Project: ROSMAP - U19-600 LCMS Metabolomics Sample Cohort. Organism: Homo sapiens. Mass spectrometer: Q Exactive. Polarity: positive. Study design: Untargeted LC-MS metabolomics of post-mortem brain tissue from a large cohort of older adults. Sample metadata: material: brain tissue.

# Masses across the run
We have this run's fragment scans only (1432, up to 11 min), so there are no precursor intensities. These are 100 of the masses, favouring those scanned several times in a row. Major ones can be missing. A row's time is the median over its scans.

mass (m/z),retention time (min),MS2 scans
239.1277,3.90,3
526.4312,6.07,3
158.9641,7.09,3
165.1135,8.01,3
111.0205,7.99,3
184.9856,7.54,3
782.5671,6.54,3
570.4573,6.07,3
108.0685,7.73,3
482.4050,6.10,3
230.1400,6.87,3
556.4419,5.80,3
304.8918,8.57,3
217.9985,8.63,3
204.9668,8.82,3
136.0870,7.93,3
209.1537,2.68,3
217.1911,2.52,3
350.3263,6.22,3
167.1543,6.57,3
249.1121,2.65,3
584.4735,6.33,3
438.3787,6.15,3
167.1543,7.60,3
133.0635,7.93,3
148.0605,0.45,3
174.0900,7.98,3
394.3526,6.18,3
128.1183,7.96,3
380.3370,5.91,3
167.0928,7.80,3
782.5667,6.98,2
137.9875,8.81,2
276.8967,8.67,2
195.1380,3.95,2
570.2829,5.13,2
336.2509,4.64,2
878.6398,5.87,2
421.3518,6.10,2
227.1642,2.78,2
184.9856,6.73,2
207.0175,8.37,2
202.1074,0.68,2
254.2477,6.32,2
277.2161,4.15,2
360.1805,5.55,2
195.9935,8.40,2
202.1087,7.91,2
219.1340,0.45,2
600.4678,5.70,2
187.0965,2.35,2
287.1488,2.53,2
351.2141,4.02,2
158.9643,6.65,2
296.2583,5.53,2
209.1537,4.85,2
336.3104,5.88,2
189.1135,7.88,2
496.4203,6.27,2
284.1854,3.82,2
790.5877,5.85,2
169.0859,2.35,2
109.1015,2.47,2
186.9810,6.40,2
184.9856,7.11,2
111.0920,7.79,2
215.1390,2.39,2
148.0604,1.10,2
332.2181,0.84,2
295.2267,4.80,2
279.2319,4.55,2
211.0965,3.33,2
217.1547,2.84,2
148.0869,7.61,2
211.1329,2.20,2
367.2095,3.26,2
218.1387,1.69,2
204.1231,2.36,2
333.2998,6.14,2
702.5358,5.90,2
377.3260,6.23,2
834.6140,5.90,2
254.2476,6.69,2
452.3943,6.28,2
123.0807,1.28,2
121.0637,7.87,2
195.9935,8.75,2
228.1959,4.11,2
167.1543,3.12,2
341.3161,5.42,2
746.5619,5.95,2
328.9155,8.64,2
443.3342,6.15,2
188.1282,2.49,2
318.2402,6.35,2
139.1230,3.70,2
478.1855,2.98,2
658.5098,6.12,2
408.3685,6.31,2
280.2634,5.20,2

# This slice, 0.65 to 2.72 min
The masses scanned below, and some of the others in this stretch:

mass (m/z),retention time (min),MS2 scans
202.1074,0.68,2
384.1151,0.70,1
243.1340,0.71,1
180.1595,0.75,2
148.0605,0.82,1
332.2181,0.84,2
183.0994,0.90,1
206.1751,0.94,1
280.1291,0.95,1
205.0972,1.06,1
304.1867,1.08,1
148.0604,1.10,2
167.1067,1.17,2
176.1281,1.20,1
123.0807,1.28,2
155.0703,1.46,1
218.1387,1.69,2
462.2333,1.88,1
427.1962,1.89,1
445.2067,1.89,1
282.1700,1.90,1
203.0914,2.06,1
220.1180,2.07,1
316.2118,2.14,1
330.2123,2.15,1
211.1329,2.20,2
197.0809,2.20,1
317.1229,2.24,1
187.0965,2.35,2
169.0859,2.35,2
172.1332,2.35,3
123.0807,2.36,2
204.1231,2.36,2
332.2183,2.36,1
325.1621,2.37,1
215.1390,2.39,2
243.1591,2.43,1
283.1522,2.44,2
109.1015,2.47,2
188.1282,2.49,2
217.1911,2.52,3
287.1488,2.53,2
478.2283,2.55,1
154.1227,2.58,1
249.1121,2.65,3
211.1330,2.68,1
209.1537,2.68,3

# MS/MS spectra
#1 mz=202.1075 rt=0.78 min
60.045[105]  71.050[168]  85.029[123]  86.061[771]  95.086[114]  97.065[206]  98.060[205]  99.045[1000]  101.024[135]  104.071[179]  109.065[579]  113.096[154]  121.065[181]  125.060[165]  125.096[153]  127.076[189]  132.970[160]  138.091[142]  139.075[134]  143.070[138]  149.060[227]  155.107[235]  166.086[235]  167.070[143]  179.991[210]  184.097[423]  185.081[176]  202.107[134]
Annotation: The ion is C9H16NO4+. Confidence 1.00.
Assigned peaks: m/z 202.107 precursor; m/z 185.081 C9H13O4+ loss of NH3; m/z 184.097 C9H14NO3+ loss of H2O; m/z 167.070 C9H11O3+ loss of H2O + NH3; m/z 166.086 C9H12NO2+ loss of 2 H2O; m/z 149.060 C9H9O2+ loss of 2 H2O + NH3; m/z 143.070 C7H11O3+ loss of C2H5NO; m/z 139.075 C8H11O2+ loss of CH5NO2; m/z 138.091 C8H12NO+ loss of CH2O2 + H2O; m/z 127.076 C7H11O2+ loss of C2H5NO2; m/z 125.096 C8H13O+ loss of CH3NO3; m/z 125.060 C7H9O2+ loss of C2H7NO2; m/z 121.065 C8H9O+; m/z 113.096 C7H13O+ loss of C2H3NO3; m/z 109.065 C7H9O+ loss of C2H7NO3; m/z 104.071 C4H10NO2+ loss of C5H6O2; m/z 101.024 C4H5O3+; m/z 99.045 C5H7O2+; m/z 98.060 C5H8NO+; m/z 97.065 C6H9O+; m/z 95.086 C7H11+; m/z 86.061 C4H8NO+; m/z 85.029 C4H5O2+; m/z 71.050 C4H7O+; m/z 60.045 C2H6NO+

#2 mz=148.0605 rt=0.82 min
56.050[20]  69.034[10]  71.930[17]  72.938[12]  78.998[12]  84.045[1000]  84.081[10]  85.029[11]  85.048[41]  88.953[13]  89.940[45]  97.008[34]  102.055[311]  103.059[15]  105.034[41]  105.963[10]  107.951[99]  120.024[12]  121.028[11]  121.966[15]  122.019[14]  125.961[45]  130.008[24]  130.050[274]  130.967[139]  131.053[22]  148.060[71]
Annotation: Neutral formula C5H9NO4 ([M+H]+); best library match glutamic acid, SMILES NC(CCC(=O)O)C(=O)O.
Assigned peaks: m/z 148.060 precursor; m/z 130.050 C5H8NO3+ loss of H2O; m/z 102.055 C4H8NO2+ loss of CH2O2; m/z 85.029 C4H5O2+ loss of CH5NO2; m/z 84.045 C4H6NO+ loss of CH2O2 + H2O; m/z 56.050 C3H6N+ loss of C2H4O4

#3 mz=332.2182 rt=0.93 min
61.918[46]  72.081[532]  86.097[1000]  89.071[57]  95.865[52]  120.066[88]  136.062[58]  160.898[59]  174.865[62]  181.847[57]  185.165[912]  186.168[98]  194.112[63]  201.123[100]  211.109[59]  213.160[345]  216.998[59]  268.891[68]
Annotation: C15H30N3O5+; most likely C15H29N3O5 as [M+H]+. No structure assigned. Confidence 0.96.
Assigned peaks: m/z 213.160 C11H21N2O2+; m/z 185.165 C10H21N2O+; m/z 136.062 C4H10NO4+; m/z 120.066 C4H10NO3+; m/z 89.071 C3H9N2O+; m/z 86.097 C5H12N+; m/z 72.081 C4H10N+
Chance of each structure for C15H29N3O5 [M+H]+: Leu-Val-Thr, CC(C)CC(N)C(=O)NC(C(=O)NC(C(=O)O)C(C)O)C(C)C, p=0.09; Ile-Val-Thr, CCC(C)C(N)C(=O)NC(C(=O)NC(C(=O)O)C(C)O)C(C)C, p=0.03; not listed, p=0.88

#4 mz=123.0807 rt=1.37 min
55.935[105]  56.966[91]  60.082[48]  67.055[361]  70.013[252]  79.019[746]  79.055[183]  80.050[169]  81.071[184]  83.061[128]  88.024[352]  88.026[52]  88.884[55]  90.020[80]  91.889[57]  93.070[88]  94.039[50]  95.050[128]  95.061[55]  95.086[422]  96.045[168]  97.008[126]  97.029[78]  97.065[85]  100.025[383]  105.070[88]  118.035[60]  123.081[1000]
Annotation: The ion is C8H11O+. Confidence 1.00.
Assigned peaks: m/z 123.081 precursor; m/z 105.070 C8H9+ loss of H2O; m/z 97.065 C6H9O+ loss of C2H2; m/z 95.086 C7H11+ loss of CO; m/z 95.050 C6H7O+ loss of C2H4; m/z 93.070 C7H9+ loss of CH2O; m/z 81.071 C6H9+ loss of C2H2O; m/z 79.055 C6H7+ loss of C2H4O; m/z 79.019 C5H3O+ loss of C3H8; m/z 67.055 C5H7+ loss of C3H4O

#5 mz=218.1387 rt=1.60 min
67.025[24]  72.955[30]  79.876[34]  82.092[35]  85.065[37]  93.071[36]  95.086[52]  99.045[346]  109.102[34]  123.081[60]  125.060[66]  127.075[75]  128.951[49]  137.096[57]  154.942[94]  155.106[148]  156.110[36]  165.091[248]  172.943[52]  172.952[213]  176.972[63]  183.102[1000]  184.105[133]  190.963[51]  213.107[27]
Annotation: C10H20NO4+; most likely C10H16O4 as [M+NH4]+. No structure assigned. Confidence 0.99.
Assigned peaks: m/z 183.102 C10H15O3+ loss of H2O + NH3; m/z 165.091 C10H13O2+ loss of 2 H2O + NH3; m/z 155.106 C9H15O2+ loss of CH5NO2; m/z 137.096 C9H13O+; m/z 127.075 C7H11O2+ loss of C3H9NO2; m/z 125.060 C7H9O2+; m/z 123.081 C8H11O+; m/z 99.045 C5H7O2+; m/z 95.086 C7H11+
Chance of each structure for C10H16O4 [M+NH4]+: 6,9-dioxo-decanoic acid, CC(=O)CCC(=O)CCCCC(=O)O, p=0.29; not listed, p=0.71

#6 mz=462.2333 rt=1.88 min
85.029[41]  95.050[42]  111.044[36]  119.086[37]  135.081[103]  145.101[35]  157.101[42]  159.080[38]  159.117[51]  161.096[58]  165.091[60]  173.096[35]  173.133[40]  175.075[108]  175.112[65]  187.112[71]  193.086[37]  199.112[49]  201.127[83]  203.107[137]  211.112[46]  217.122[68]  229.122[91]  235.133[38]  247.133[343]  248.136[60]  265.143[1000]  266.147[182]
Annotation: C21H36NO10+; most likely C21H32O10 as [M+NH4]+. No structure assigned. Confidence 0.99.
Assigned peaks: m/z 265.143 C15H21O4+; m/z 247.133 C15H19O3+; m/z 229.122 C15H17O2+; m/z 217.122 C14H17O2+; m/z 211.112 C15H15O+; m/z 203.107 C13H15O2+; m/z 201.127 C14H17O+; m/z 199.112 C14H15O+; m/z 187.112 C13H15O+; m/z 175.112 C12H15O+; m/z 175.075 C11H11O2+; m/z 173.133 C13H17+; m/z 165.091 C10H13O2+; m/z 161.096 C11H13O+; m/z 159.117 C12H15+; m/z 157.101 C12H13+; m/z 135.081 C9H11O+; m/z 95.050 C6H7O+; m/z 85.029 C4H5O2+
Chance of each structure for C21H32O10 [M+NH4]+: dihydrophaseic acid 4-O-glucoside, CC(C=CC1(O)C2(C)COC1(C)CC(OC1OC(CO)C(O)C(O)C1O)C2)=CC(=O)O, p=0.28; CC1C2(OC3OC(CO)C(O)C(O)C3O)CC34CC(=O)OC3(CC(O)C4C)C1(C)CO2, p=0.05; not listed, p=0.67

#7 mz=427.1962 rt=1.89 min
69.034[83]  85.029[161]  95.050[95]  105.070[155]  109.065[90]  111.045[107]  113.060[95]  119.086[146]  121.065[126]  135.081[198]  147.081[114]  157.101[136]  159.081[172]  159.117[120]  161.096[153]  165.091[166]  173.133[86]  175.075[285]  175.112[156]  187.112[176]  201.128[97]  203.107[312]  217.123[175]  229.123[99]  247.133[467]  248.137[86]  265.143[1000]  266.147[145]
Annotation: Elutes with scan 6, and together they fit one molecule, C21H32O10, as [M+NH4]+ there and [M+H-H2O]+ here. That would make the ion C21H31O9+.
Assigned peaks: m/z 265.143 C15H21O4+; m/z 247.133 C15H19O3+; m/z 229.123 C15H17O2+; m/z 217.123 C14H17O2+; m/z 203.107 C13H15O2+; m/z 201.128 C14H17O+; m/z 187.112 C13H15O+; m/z 175.112 C12H15O+; m/z 175.075 C11H11O2+; m/z 173.133 C13H17+; m/z 165.091 C10H13O2+; m/z 161.096 C11H13O+; m/z 159.117 C12H15+; m/z 159.081 C11H11O+; m/z 157.101 C12H13+; m/z 147.081 C10H11O+; m/z 135.081 C9H11O+; m/z 121.065 C8H9O+; m/z 119.086 C9H11+; m/z 113.060 C6H9O2+; m/z 111.045 C6H7O2+; m/z 109.065 C7H9O+; m/z 105.070 C8H9+; m/z 95.050 C6H7O+; m/z 85.029 C4H5O2+; m/z 69.034 C4H5O+

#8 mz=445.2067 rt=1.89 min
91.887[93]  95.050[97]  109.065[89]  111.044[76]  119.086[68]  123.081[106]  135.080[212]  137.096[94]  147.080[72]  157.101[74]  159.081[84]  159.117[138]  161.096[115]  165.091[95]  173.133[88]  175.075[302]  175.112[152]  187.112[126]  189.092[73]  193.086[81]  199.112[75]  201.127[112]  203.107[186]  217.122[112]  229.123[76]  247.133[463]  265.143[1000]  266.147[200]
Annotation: Comes out with scan 6, and together they fit one molecule, C21H32O10, as [M+NH4]+ there and [M+H]+ here. Likely dihydrophaseic acid 4-O-glucoside, CC(C=CC1(O)C2(C)COC1(C)CC(OC1OC(CO)C(O)C(O)C1O)C2)=CC(=O)O or a close isomer (C21H32O10, [M+H]+). Confidence 0.82.
Assigned peaks: m/z 265.143 C15H21O4+; m/z 247.133 C15H19O3+; m/z 229.123 C15H17O2+; m/z 217.122 C14H17O2+; m/z 203.107 C13H15O2+; m/z 201.127 C14H17O+; m/z 199.112 C14H15O+; m/z 193.086 C11H13O3+; m/z 189.092 C12H13O2+; m/z 187.112 C13H15O+; m/z 175.112 C12H15O+; m/z 175.075 C11H11O2+; m/z 173.133 C13H17+; m/z 165.091 C10H13O2+; m/z 161.096 C11H13O+; m/z 159.117 C12H15+; m/z 159.081 C11H11O+; m/z 157.101 C12H13+; m/z 147.080 C10H11O+; m/z 137.096 C9H13O+; m/z 135.080 C9H11O+; m/z 123.081 C8H11O+; m/z 119.086 C9H11+; m/z 111.044 C6H7O2+; m/z 109.065 C7H9O+; m/z 95.050 C6H7O+

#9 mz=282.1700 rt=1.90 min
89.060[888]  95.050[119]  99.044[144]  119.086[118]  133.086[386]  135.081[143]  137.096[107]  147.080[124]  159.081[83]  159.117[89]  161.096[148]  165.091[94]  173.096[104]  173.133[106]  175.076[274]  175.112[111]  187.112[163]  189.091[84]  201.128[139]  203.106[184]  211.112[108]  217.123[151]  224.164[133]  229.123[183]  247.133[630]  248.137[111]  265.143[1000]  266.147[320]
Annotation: C15H24NO4+; most likely C15H20O4 as [M+NH4]+. No structure assigned. Confidence 0.99.
Assigned peaks: m/z 265.143 C15H21O4+ loss of NH3; m/z 247.133 C15H19O3+ loss of H2O + NH3; m/z 229.123 C15H17O2+ loss of 2 H2O + NH3; m/z 217.123 C14H17O2+; m/z 211.112 C15H15O+; m/z 203.106 C13H15O2+; m/z 201.128 C14H17O+; m/z 189.091 C12H13O2+; m/z 187.112 C13H15O+; m/z 175.112 C12H15O+; m/z 173.133 C13H17+; m/z 173.096 C12H13O+; m/z 165.091 C10H13O2+; m/z 161.096 C11H13O+; m/z 159.117 C12H15+; m/z 147.080 C10H11O+; m/z 137.096 C9H13O+; m/z 135.081 C9H11O+; m/z 119.086 C9H11+; m/z 99.044 C5H7O2+; m/z 95.050 C6H7O+

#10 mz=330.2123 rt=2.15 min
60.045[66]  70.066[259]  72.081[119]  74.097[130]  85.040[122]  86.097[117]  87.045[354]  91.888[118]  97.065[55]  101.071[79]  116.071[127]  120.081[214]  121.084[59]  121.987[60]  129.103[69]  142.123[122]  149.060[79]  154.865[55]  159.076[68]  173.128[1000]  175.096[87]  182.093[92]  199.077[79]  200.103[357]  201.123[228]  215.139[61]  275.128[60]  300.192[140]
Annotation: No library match. Formula: undetermined. Low-mass fragments fit 173.128 C8H17N2O2+, 159.076 C6H11N2O3+, 129.103 C6H13N2O+, 120.081 C8H10N+, 116.071 C5H10NO2+, 101.071 C4H9N2O+, 97.065 C6H9O+, 87.045 C4H7O2+, 86.097 C5H12N+, 85.040 C3H5N2O+, 74.097 C4H12N+, 72.081 C4H10N+.

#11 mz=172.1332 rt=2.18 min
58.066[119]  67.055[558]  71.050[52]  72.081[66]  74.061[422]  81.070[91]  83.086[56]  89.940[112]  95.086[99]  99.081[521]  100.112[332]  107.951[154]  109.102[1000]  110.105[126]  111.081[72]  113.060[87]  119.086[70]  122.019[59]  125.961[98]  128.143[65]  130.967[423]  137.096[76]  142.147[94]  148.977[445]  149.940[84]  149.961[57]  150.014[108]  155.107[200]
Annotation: The ion is C9H18NO2+. Confidence 0.99.
Assigned peaks: m/z 155.107 C9H15O2+ loss of NH3; m/z 137.096 C9H13O+ loss of H2O + NH3; m/z 119.086 C9H11+ loss of 2 H2O + NH3; m/z 113.060 C6H9O2+ loss of C3H9N; m/z 111.081 C7H11O+ loss of C2H7NO; m/z 109.102 C8H13+ loss of CH5NO2; m/z 99.081 C6H11O+ loss of C3H7NO; m/z 95.086 C7H11+ loss of C2H7NO2; m/z 83.086 C6H11+ loss of C3H7NO2; m/z 81.070 C6H9+ loss of C3H9NO2; m/z 71.050 C4H7O+; m/z 67.055 C5H7+

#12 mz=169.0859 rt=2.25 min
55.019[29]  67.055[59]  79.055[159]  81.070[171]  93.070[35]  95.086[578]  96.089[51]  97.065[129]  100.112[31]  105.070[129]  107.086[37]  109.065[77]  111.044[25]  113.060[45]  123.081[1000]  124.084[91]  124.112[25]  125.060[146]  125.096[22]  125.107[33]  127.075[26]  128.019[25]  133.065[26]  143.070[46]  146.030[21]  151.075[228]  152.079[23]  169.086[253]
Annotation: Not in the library, but it fragments like Terrein (CCCC1CC(=O)C(=O)C1=O) offset by +14.0157 = +CH2. That gives C9H12O3 ([M+H]+). Suggests one more CH2 (methylated form or homolog). The formula is firmer than the structure.
Assigned peaks: m/z 169.086 precursor; m/z 151.075 C9H11O2+ loss of H2O; m/z 133.065 C9H9O+ loss of 2 H2O; m/z 127.075 C7H11O2+ loss of C2H2O; m/z 125.060 C7H9O2+ loss of C2H4O; m/z 123.081 C8H11O+ loss of CH2O2; m/z 111.044 C6H7O2+ loss of C3H6O; m/z 109.065 C7H9O+ loss of C2H4O2; m/z 107.086 C8H11+ loss of CH2O3; m/z 105.070 C8H9+ loss of CH2O2 + H2O; m/z 97.065 C6H9O+ loss of C3H4O2; m/z 95.086 C7H11+ loss of C2H2O3; m/z 93.070 C7H9+ loss of C2H4O3; m/z 81.070 C6H9+ loss of C3H4O3; m/z 79.055 C6H7+ loss of C3H6O3; m/z 67.055 C5H7+; m/z 55.019 C3H3O+

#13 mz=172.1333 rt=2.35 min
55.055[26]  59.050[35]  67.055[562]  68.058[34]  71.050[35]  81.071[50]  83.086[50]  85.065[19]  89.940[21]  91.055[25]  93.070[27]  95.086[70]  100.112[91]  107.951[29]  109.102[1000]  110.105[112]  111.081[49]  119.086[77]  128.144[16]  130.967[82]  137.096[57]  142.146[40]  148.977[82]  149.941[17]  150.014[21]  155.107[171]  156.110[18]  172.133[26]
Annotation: C9H18NO2+; most likely C9H14O2 as [M+NH4]+. No structure assigned. Confidence 0.95.
Assigned peaks: m/z 172.133 precursor; m/z 155.107 C9H15O2+ loss of NH3; m/z 137.096 C9H13O+ loss of H2O + NH3; m/z 119.086 C9H11+ loss of 2 H2O + NH3; m/z 111.081 C7H11O+ loss of C2H7NO; m/z 109.102 C8H13+ loss of CH5NO2; m/z 95.086 C7H11+ loss of C2H7NO2; m/z 83.086 C6H11+ loss of C3H7NO2; m/z 81.071 C6H9+ loss of C3H9NO2; m/z 67.055 C5H7+

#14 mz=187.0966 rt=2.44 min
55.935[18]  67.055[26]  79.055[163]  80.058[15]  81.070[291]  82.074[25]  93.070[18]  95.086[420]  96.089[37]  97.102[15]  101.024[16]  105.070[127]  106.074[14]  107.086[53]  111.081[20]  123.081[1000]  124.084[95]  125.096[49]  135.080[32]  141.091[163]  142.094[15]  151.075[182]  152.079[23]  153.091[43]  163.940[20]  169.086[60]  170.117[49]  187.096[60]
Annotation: The ion is C9H15O4+. Confidence 1.00.
Assigned peaks: m/z 187.096 precursor; m/z 169.086 C9H13O3+ loss of H2O; m/z 151.075 C9H11O2+ loss of 2 H2O; m/z 141.091 C8H13O2+ loss of CH2O2; m/z 125.096 C8H13O+ loss of CH2O3; m/z 123.081 C8H11O+ loss of CH2O2 + H2O; m/z 107.086 C8H11+ loss of CH4O4; m/z 105.070 C8H9+; m/z 95.086 C7H11+ loss of C2H4O4; m/z 81.070 C6H9+; m/z 79.055 C6H7+

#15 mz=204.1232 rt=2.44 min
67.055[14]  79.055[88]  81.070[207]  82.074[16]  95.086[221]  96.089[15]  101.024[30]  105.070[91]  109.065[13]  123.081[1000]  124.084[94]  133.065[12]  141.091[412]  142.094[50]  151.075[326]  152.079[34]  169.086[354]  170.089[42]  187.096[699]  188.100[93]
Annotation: The ion is C9H18NO4+. Confidence 1.00.
Assigned peaks: m/z 187.096 C9H15O4+ loss of NH3; m/z 169.086 C9H13O3+ loss of H2O + NH3; m/z 151.075 C9H11O2+ loss of 2 H2O + NH3; m/z 141.091 C8H13O2+ loss of CH5NO2; m/z 123.081 C8H11O+; m/z 105.070 C8H9+; m/z 95.086 C7H11+; m/z 81.070 C6H9+; m/z 79.055 C6H7+

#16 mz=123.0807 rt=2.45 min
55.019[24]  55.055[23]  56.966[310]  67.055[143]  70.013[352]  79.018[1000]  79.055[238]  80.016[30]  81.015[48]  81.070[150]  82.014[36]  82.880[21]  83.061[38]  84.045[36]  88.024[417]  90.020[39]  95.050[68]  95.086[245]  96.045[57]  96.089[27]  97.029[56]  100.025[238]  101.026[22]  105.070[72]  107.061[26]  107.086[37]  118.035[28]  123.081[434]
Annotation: C8H11O+; most likely C8H10O as [M+H]+. No structure assigned. Confidence 0.98.
Assigned peaks: m/z 123.081 precursor; m/z 105.070 C8H9+ loss of H2O; m/z 95.086 C7H11+ loss of CO; m/z 95.050 C6H7O+ loss of C2H4; m/z 81.070 C6H9+ loss of C2H2O; m/z 79.055 C6H7+ loss of C2H4O; m/z 79.018 C5H3O+ loss of C3H8; m/z 67.055 C5H7+ loss of C3H4O

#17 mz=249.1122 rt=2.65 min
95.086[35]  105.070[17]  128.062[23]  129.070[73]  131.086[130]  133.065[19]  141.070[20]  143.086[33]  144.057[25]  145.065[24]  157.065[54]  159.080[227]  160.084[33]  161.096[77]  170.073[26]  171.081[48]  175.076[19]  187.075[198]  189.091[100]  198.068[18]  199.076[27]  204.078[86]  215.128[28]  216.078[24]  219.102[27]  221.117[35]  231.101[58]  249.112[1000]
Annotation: The ion is C14H17O4+. Confidence 1.00.
Assigned peaks: m/z 249.112 precursor; m/z 231.101 C14H15O3+ loss of H2O; m/z 221.117 C13H17O3+ loss of CO; m/z 219.102 C13H15O3+ loss of CH2O; m/z 216.078 C13H12O3+•; m/z 204.078 C12H12O3+•; m/z 199.076 C13H11O2+; m/z 189.091 C12H13O2+ loss of C2H4O2; m/z 187.075 C12H11O2+ loss of C2H6O2; m/z 175.076 C11H11O2+ loss of C3H6O2; m/z 171.081 C12H11O+ loss of C2H6O3; m/z 170.073 C12H10O+•; m/z 161.096 C11H13O+ loss of C3H4O3; m/z 159.080 C11H11O+ loss of C3H6O3; m/z 157.065 C11H9O+ loss of C3H8O3; m/z 145.065 C10H9O+; m/z 144.057 C10H8O+•; m/z 143.086 C11H11+; m/z 141.070 C11H9+; m/z 133.065 C9H9O+; m/z 131.086 C10H11+; m/z 129.070 C10H9+; m/z 105.070 C8H9+; m/z 95.086 C7H11+

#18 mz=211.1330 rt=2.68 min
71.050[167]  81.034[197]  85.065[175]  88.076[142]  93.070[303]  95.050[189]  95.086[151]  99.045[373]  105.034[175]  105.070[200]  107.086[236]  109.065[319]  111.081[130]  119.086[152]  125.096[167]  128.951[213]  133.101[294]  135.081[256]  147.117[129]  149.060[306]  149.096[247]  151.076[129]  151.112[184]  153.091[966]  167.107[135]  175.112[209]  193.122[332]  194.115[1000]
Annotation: C12H19O3+; most likely C12H18O3 as [M+H]+. No structure assigned. Confidence 0.90.
Assigned peaks: m/z 193.122 C12H17O2+ loss of H2O; m/z 175.112 C12H15O+ loss of 2 H2O; m/z 167.107 C10H15O2+ loss of C2H4O; m/z 153.091 C9H13O2+ loss of C3H6O; m/z 151.112 C10H15O+ loss of C2H4O2; m/z 151.076 C9H11O2+ loss of C3H8O; m/z 149.096 C10H13O+ loss of C2H6O2; m/z 149.060 C9H9O2+; m/z 147.117 C11H15+ loss of CH2O2 + H2O; m/z 135.081 C9H11O+ loss of C3H8O2; m/z 133.101 C10H13+ loss of C2H6O3; m/z 125.096 C8H13O+ loss of C4H6O2; m/z 119.086 C9H11+ loss of C3H8O3; m/z 111.081 C7H11O+; m/z 109.065 C7H9O+; m/z 107.086 C8H11+; m/z 105.070 C8H9+; m/z 105.034 C7H5O+; m/z 99.045 C5H7O2+; m/z 95.086 C7H11+; m/z 95.050 C6H7O+; m/z 93.070 C7H9+; m/z 85.065 C5H9O+; m/z 81.034 C5H5O+; m/z 71.050 C4H7O+

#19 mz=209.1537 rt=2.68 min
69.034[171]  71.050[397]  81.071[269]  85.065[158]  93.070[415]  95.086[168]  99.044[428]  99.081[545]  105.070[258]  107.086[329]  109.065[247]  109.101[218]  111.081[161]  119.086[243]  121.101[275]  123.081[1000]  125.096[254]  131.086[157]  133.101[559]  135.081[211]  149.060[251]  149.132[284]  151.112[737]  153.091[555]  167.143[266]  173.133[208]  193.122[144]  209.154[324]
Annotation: The ion is C13H21O2+. Confidence 1.00.
Assigned peaks: m/z 209.154 precursor; m/z 193.122 C12H17O2+ loss of CH4; m/z 173.133 C13H17+ loss of 2 H2O; m/z 167.143 C11H19O+ loss of C2H2O; m/z 153.091 C9H13O2+ loss of C4H8; m/z 151.112 C10H15O+ loss of C3H6O; m/z 149.132 C11H17+ loss of C2H4O2; m/z 135.081 C9H11O+ loss of C4H10O; m/z 133.101 C10H13+ loss of C3H8O2; m/z 131.086 C10H11+; m/z 125.096 C8H13O+ loss of C5H8O; m/z 123.081 C8H11O+ loss of C5H10O; m/z 121.101 C9H13+ loss of C4H8O2; m/z 119.086 C9H11+ loss of C4H10O2; m/z 111.081 C7H11O+ loss of C6H10O; m/z 109.101 C8H13+; m/z 109.065 C7H9O+; m/z 107.086 C8H11+; m/z 105.070 C8H9+; m/z 99.081 C6H11O+; m/z 99.044 C5H7O2+; m/z 95.086 C7H11+; m/z 93.070 C7H9+; m/z 85.065 C5H9O+; m/z 81.071 C6H9+; m/z 71.050 C4H7O+; m/z 69.034 C4H5O+

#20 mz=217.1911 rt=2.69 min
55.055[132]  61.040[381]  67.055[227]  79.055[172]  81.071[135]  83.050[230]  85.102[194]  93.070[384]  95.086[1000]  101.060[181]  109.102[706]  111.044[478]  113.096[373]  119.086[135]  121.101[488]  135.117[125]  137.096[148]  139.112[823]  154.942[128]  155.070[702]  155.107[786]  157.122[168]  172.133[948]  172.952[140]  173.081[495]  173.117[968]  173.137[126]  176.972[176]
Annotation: Best ion formula, uncertain: C11H25N2O2+. This ion alone may not settle the call. Confidence 0.64.
Assigned peaks: m/z 172.133 C9H18NO2+ loss of C2H7N; m/z 157.122 C9H17O2+ loss of C2H8N2; m/z 139.112 C9H15O+; m/z 135.117 C10H15+; m/z 121.101 C9H13+; m/z 119.086 C9H11+; m/z 113.096 C7H13O+; m/z 111.044 C6H7O2+; m/z 109.102 C8H13+; m/z 101.060 C5H9O2+; m/z 95.086 C7H11+; m/z 93.070 C7H9+; m/z 85.102 C6H13+; m/z 83.050 C5H7O+; m/z 81.071 C6H9+; m/z 79.055 C6H7+; m/z 67.055 C5H7+; m/z 55.055 C4H7+

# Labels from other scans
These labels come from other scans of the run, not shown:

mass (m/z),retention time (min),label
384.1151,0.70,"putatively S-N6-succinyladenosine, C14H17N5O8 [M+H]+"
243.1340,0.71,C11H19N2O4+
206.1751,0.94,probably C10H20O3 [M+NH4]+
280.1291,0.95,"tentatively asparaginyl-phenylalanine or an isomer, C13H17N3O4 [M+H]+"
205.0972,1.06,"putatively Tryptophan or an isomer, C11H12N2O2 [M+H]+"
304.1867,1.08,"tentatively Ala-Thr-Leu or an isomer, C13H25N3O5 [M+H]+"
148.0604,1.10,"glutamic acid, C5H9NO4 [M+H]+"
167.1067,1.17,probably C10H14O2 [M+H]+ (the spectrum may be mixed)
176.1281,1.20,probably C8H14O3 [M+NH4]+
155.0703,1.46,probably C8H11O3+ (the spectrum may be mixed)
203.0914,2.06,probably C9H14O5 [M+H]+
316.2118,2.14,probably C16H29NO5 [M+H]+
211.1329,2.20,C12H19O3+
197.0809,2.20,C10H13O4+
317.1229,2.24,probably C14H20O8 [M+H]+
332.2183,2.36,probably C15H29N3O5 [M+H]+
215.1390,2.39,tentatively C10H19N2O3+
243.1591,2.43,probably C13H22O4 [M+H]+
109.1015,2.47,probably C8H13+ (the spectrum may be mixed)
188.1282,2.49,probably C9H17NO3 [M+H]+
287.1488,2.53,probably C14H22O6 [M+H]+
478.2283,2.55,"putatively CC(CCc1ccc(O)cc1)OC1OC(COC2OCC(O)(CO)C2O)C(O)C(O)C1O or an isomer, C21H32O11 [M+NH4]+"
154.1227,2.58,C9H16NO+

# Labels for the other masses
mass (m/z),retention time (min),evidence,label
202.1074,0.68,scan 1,C9H16NO4+
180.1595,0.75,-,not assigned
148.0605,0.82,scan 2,"putatively glutamic acid, C5H9NO4 [M+H]+"
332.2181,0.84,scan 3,probably C15H29N3O5 [M+H]+
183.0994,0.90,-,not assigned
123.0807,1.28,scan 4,C8H11O+
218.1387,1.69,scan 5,probably C10H16O4 [M+NH4]+
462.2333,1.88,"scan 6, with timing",probably [M+NH4]+ of the molecule that gives 445.2067 (likely dihydrophaseic acid 4-O-glucoside or an isomer)
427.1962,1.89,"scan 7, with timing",probably [M+H-H2O]+ of the molecule that gives 445.2067 (likely dihydrophaseic acid 4-O-glucoside or an isomer)
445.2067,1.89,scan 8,"likely dihydrophaseic acid 4-O-glucoside or an isomer, C21H32O10 [M+H]+"
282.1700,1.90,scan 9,probably C15H20O4 [M+NH4]+
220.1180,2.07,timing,probably [M+NH4]+ of the molecule that gives 203.0914 (C9H14O5)
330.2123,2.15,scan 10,not assigned
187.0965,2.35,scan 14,C9H15O4+
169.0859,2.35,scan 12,probably C9H12O3 [M+H]+
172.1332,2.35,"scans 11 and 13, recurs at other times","probably C9H14O2 [M+NH4]+ (perhaps background, or a peak's tail)"
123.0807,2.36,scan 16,probably C8H10O [M+H]+
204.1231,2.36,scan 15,C9H18NO4+
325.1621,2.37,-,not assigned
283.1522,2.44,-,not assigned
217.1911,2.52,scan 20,tentatively C11H25N2O2+
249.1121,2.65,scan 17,C14H17O4+
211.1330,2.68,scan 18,probably C12H18O3 [M+H]+
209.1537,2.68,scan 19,C13H21O2+

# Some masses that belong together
- At 1.89 min, 3 masses probably come from one molecule, likely dihydrophaseic acid 4-O-glucoside or an isomer (C21H32O10): 445.2067 [M+H]+, 462.2333 [M+NH4]+ and 427.1962 [M+H-H2O]+.
- At 2.06 min, 2 masses probably come from one molecule, C9H14O5: 203.0914 [M+H]+ and 220.1180 [M+NH4]+.